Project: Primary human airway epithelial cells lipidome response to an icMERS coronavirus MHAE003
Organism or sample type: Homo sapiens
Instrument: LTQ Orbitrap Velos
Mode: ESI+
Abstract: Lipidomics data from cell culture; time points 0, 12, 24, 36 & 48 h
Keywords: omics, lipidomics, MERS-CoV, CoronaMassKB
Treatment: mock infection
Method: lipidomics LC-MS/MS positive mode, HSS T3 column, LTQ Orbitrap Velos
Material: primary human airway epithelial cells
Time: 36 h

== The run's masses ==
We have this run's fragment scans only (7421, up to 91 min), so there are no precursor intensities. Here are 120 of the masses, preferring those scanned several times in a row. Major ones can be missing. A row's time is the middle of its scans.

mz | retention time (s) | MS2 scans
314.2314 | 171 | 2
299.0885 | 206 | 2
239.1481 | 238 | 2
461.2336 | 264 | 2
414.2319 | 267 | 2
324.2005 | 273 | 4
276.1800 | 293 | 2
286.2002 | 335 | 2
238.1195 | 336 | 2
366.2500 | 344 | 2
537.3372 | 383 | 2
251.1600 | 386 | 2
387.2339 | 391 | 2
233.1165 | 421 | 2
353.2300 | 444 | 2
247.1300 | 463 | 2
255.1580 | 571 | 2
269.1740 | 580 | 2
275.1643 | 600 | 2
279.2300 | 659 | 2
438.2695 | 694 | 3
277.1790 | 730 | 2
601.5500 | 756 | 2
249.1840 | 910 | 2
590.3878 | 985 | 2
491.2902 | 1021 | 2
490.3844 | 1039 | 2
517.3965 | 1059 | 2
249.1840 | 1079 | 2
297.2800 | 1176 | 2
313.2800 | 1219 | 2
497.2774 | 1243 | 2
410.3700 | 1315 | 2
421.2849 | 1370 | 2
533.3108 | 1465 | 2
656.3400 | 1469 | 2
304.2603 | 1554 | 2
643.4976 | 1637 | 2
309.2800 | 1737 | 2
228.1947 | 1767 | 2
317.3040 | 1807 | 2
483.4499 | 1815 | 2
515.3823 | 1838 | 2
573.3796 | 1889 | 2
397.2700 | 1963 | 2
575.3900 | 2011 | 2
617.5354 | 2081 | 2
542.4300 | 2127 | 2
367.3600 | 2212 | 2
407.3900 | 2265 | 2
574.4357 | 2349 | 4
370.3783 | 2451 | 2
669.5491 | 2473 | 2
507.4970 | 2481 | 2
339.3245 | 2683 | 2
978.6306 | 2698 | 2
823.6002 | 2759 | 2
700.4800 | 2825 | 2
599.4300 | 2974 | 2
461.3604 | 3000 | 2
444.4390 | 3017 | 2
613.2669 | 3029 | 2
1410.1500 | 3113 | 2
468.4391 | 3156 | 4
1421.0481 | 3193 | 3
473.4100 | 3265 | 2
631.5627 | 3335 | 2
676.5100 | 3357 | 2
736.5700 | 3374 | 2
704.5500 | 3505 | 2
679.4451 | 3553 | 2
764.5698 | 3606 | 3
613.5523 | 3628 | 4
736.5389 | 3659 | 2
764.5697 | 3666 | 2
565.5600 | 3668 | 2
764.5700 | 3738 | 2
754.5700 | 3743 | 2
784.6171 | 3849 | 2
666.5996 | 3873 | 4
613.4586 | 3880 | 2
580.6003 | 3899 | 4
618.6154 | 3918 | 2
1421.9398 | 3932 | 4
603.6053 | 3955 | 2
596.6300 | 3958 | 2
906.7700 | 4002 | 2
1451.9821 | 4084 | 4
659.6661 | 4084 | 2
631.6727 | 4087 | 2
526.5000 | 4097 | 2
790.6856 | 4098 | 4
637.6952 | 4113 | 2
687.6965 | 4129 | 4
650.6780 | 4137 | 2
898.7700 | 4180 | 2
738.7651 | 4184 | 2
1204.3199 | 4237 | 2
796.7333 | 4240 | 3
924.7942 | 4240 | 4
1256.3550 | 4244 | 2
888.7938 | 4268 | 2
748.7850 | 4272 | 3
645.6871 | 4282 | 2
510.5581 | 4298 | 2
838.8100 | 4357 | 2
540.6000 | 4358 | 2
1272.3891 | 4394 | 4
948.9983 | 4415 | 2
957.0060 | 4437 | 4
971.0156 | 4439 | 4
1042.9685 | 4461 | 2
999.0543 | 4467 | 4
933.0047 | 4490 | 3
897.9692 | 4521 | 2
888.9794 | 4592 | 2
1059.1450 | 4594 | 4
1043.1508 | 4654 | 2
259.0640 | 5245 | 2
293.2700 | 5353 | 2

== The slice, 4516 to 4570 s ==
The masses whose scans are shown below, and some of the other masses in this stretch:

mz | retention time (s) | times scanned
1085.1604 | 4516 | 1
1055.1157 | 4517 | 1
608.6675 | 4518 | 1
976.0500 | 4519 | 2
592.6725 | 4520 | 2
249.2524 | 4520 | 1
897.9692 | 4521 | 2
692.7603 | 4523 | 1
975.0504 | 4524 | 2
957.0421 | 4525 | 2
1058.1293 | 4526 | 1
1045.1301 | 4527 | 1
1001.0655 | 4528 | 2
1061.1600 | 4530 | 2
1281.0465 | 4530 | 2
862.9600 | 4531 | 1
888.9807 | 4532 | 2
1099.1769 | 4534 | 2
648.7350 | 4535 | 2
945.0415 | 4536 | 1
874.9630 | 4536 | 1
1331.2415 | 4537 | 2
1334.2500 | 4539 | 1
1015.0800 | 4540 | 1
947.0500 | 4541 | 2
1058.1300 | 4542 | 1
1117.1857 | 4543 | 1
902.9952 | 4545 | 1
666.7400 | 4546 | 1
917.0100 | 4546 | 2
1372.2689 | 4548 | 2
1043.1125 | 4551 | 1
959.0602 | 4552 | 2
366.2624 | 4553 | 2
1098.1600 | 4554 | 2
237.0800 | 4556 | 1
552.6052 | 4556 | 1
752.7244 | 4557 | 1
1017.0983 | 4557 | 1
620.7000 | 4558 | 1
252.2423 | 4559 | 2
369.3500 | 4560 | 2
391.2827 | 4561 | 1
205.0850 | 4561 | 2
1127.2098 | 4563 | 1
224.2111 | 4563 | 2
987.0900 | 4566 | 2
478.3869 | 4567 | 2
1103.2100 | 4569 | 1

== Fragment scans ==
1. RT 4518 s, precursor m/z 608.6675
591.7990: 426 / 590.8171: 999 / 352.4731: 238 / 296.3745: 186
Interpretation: Reads as inorganic or metal-containing ion. This scan alone may not settle the call.

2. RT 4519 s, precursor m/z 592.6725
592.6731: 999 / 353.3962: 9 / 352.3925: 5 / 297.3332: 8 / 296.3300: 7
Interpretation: Ion formula probably C41H86N+. This scan alone may not settle the call.

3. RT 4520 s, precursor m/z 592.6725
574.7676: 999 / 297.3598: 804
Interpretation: Ion formula probably C41H86N+. This scan alone may not settle the call.

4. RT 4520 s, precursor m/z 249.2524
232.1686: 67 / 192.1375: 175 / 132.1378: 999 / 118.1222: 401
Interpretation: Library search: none. No formula scored well. By mass alone: 132.1378 C7H18NO+, 118.1222 C6H16NO+.

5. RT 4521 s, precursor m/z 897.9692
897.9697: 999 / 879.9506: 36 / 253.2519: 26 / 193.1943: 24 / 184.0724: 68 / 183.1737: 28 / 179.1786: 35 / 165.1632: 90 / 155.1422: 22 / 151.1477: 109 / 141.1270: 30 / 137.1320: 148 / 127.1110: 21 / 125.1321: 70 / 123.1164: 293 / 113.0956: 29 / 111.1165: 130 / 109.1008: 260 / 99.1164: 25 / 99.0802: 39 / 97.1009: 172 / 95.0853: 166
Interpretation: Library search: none. No formula scored well. By mass alone: 165.1632 C12H21+, 151.1477 C11H19+, 137.1320 C10H17+, 125.1321 C9H17+, 123.1164 C9H15+, 111.1165 C8H15+, 109.1008 C8H13+, 99.1164 C7H15+, 97.1009 C7H13+, 95.0853 C7H11+.

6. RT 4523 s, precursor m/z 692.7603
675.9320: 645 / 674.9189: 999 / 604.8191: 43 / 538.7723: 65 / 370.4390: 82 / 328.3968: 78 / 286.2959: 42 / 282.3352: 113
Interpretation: Reads as inorganic or metal-containing ion. This scan alone may not settle the call.

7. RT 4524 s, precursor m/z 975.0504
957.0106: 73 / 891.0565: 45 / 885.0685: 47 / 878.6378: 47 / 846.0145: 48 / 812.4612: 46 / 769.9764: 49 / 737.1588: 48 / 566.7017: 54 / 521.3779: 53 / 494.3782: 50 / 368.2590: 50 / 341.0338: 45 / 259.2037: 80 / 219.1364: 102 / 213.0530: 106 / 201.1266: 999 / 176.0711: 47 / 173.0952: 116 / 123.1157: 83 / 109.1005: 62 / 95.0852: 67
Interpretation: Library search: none. No formula scored well. By mass alone: 109.1005 C8H13+, 95.0852 C7H11+.

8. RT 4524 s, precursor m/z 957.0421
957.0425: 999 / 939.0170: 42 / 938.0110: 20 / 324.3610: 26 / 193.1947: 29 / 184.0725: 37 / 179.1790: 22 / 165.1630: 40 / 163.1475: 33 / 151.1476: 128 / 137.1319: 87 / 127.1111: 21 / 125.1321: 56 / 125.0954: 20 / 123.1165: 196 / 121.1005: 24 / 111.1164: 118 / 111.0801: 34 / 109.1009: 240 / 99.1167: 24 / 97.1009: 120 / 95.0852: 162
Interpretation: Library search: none. No formula scored well. By mass alone: 165.1630 C12H21+, 163.1475 C12H19+, 151.1476 C11H19+, 137.1319 C10H17+, 125.1321 C9H17+, 123.1165 C9H15+, 121.1005 C9H13+, 111.1164 C8H15+, 109.1009 C8H13+, 99.1167 C7H15+, 97.1009 C7H13+, 95.0852 C7H11+.

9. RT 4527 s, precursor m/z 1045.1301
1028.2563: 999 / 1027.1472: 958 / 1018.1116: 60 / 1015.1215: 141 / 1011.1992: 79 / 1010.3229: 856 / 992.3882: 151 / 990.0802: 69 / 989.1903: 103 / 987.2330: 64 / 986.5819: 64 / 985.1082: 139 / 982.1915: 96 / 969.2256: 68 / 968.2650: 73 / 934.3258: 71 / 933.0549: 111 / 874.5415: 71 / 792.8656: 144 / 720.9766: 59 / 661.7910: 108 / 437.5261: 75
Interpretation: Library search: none. No formula scored well. Neutral losses: CH2O to 1015.1215, C2H4O2 to 985.1082.

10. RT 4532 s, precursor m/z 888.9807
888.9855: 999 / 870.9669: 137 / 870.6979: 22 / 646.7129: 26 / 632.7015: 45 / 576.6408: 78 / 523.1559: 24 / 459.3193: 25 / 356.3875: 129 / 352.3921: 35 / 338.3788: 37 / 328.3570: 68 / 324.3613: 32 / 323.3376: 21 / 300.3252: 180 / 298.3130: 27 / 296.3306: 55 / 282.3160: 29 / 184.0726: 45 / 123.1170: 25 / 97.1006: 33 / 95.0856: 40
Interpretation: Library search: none. No formula scored well. By mass alone: 123.1170 C9H15+, 97.1006 C7H13+, 95.0856 C7H11+.

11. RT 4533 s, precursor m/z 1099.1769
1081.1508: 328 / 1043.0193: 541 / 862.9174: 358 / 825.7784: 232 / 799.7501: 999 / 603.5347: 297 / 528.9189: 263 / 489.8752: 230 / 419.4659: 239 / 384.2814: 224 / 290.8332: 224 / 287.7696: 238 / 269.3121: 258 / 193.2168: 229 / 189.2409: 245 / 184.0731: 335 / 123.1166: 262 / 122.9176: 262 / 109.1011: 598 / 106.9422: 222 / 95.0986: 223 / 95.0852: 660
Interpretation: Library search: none. No formula scored well. By mass alone: 123.1166 C9H15+, 109.1011 C8H13+, 95.0852 C7H11+.

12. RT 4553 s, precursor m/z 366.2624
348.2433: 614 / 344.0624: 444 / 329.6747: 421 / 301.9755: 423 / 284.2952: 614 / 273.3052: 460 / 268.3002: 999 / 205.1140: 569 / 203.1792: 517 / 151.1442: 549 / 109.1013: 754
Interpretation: Ion formula probably C21H36NO4+. This scan alone may not settle the call.

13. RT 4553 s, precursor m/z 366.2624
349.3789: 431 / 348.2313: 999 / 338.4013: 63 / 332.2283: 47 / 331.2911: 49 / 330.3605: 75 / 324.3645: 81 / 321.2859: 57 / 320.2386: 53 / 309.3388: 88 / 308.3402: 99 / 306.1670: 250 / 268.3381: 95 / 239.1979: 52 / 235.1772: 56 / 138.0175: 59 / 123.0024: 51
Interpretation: Ion formula probably C21H36NO4+.

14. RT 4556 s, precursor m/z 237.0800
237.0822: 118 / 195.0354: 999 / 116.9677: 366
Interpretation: Reads as inorganic or metal-containing ion.

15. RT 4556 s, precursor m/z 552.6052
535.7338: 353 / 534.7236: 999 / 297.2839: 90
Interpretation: Ion formula probably C37H78NO+.

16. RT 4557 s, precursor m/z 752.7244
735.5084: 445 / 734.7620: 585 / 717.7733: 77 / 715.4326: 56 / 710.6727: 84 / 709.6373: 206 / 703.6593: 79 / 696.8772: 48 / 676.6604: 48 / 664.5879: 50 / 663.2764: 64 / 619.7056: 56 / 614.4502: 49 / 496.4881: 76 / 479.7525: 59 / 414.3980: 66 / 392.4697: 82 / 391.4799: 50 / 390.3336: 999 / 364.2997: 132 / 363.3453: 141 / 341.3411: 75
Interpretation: Ion formula probably C51H94NO2+.

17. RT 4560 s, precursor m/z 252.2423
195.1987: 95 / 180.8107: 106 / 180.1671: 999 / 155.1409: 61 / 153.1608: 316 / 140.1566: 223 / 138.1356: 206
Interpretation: The ion is C15H30N3+. This scan alone may not settle the call. Some main peaks are unassigned, so the spectrum may be mixed.

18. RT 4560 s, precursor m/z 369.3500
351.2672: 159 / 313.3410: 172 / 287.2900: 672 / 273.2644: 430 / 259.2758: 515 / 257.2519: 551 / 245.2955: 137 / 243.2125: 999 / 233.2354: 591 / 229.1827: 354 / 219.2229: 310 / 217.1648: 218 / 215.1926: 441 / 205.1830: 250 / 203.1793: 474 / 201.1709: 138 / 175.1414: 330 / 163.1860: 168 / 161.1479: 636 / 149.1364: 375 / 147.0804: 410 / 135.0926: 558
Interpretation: Ion formula probably C27H45+. Some main peaks are unassigned, so the spectrum may be mixed.

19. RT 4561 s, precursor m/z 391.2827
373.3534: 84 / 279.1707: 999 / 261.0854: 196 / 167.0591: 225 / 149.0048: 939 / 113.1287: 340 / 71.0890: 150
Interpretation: Ion formula probably C24H39O4+. This scan alone may not settle the call. Some main peaks are unassigned, so the spectrum may be mixed.

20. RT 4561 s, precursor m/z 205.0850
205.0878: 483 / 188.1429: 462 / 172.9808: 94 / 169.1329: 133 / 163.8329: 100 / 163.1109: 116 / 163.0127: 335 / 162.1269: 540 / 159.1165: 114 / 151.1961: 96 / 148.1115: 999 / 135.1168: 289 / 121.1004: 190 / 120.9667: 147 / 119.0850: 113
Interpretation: The ion is C12H13O3+. This scan alone may not settle the call.

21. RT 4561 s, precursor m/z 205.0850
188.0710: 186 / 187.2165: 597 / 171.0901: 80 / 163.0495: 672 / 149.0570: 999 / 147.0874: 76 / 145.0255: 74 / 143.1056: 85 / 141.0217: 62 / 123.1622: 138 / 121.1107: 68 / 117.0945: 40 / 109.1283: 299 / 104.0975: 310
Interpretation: The ion is C12H13O3+. This scan alone may not settle the call. Some main peaks are unassigned, so the spectrum may be mixed.

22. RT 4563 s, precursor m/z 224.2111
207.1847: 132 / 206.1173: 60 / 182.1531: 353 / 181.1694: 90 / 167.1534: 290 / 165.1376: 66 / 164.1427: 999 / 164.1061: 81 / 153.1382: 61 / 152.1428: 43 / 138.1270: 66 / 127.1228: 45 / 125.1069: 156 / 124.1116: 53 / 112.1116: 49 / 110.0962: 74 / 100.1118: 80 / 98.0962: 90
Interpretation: C13H26N3+; most likely C13H25N3 as [M+H]+. No structure assigned.
Structure candidates for C13H25N3 [M+H]+, most likely first: CC(C)C1N2CC3(C)CN1CC(C)(C2)C3N (0.11); not listed (0.89)
Peak formulas, by exact mass: 98.0962 C6H12N+; 100.1118 C6H14N+; 110.0962 C7H12N+; 112.1116 C7H14N+; 124.1116 C8H14N+; 125.1069 C7H13N2+ (C6H13N lost); 127.1228 C7H15N2+ (C6H11N lost); 138.1270 C9H16N+ (C4H10N2 lost); 152.1428 C10H18N+ (C3H8N2 lost); 153.1382 C9H17N2+ (C4H9N lost); 164.1427 C11H18N+ (C2H8N2 lost); 165.1376 C10H17N2+ (C3H9N lost); 167.1534 C10H19N2+ (C3H7N lost); 181.1694 C11H21N2+ (C2H5N lost); 207.1847 C13H23N2+ (NH3 lost)

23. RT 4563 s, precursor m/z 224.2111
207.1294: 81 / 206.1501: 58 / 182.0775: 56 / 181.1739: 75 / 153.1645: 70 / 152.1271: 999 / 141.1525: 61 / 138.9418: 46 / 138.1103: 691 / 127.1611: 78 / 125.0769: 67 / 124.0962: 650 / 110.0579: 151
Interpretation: The ion is C13H26N3+. This scan alone may not settle the call. Some main peaks are unassigned, so the spectrum may be mixed.

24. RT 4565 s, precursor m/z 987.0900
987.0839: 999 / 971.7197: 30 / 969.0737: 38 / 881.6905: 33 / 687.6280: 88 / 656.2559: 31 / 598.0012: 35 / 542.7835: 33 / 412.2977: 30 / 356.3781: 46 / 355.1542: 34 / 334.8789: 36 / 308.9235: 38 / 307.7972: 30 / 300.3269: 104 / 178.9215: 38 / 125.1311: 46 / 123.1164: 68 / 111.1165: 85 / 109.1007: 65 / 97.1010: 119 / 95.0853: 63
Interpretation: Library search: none. No formula scored well. By mass alone: 125.1311 C9H17+, 123.1164 C9H15+, 111.1165 C8H15+, 109.1007 C8H13+, 97.1010 C7H13+, 95.0853 C7H11+.

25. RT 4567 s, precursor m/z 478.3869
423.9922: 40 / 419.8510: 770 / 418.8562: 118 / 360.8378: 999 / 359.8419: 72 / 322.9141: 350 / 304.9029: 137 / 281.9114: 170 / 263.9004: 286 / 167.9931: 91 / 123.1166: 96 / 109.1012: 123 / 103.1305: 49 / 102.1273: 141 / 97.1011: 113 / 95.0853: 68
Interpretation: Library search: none. No formula scored well. By mass alone: 123.1166 C9H15+, 109.1012 C8H13+, 102.1273 C6H16N+, 97.1011 C7H13+, 95.0853 C7H11+.

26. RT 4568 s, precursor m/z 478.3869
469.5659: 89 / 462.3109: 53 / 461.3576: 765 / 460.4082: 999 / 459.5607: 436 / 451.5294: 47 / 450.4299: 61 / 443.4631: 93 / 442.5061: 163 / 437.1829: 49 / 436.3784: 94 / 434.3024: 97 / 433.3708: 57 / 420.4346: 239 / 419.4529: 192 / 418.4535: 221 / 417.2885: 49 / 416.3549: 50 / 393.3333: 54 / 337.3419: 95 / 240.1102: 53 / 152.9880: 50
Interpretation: Ion formula probably C29H52NO4+.

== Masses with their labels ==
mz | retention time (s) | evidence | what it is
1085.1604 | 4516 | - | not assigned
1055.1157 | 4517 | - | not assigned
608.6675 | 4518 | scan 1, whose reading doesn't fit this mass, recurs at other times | not assigned (perhaps background, or a peak's tail)
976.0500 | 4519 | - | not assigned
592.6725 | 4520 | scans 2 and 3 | tentatively C41H86N+
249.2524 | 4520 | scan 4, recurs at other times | not assigned (perhaps background, or a peak's tail)
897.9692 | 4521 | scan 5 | not assigned
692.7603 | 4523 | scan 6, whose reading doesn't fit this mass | not assigned
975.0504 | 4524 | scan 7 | not assigned
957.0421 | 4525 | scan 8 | not assigned
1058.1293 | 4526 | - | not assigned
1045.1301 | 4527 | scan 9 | not assigned
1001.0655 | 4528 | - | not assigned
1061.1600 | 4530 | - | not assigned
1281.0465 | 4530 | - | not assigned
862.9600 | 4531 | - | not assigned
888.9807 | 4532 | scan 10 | not assigned
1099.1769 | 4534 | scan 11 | not assigned
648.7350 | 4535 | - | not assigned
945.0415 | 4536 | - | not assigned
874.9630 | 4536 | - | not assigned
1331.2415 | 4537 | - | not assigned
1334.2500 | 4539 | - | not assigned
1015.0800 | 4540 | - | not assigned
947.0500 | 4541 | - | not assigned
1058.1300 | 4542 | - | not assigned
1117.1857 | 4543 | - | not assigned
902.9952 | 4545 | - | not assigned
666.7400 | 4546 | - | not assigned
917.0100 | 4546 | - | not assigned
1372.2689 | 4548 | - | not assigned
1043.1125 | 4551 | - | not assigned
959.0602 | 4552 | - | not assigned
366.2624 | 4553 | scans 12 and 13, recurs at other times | tentatively C21H36NO4+ (perhaps background, or a peak's tail)
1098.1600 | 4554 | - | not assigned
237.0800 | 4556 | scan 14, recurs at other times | probably an inorganic or metal-containing ion (perhaps background, or a peak's tail)
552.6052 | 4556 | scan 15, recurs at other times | tentatively C37H78NO+ (perhaps background, or a peak's tail)
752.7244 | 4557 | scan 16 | tentatively C51H94NO2+
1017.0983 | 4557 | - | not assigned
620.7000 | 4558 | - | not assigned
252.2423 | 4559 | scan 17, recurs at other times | probably C15H30N3+ (the spectrum may be mixed) (perhaps background, or a peak's tail)
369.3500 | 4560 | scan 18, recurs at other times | tentatively C27H45+ (the spectrum may be mixed) (perhaps background, or a peak's tail)
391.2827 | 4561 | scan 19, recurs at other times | tentatively C24H39O4+ (the spectrum may be mixed) (perhaps background, or a peak's tail)
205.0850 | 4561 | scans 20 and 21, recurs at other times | probably C12H13O3+ (perhaps background, or a peak's tail)
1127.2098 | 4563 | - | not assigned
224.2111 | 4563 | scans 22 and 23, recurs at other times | probably C13H25N3 [M+H]+ (perhaps background, or a peak's tail)
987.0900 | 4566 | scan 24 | not assigned
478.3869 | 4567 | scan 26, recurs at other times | tentatively C29H52NO4+ (perhaps background, or a peak's tail)
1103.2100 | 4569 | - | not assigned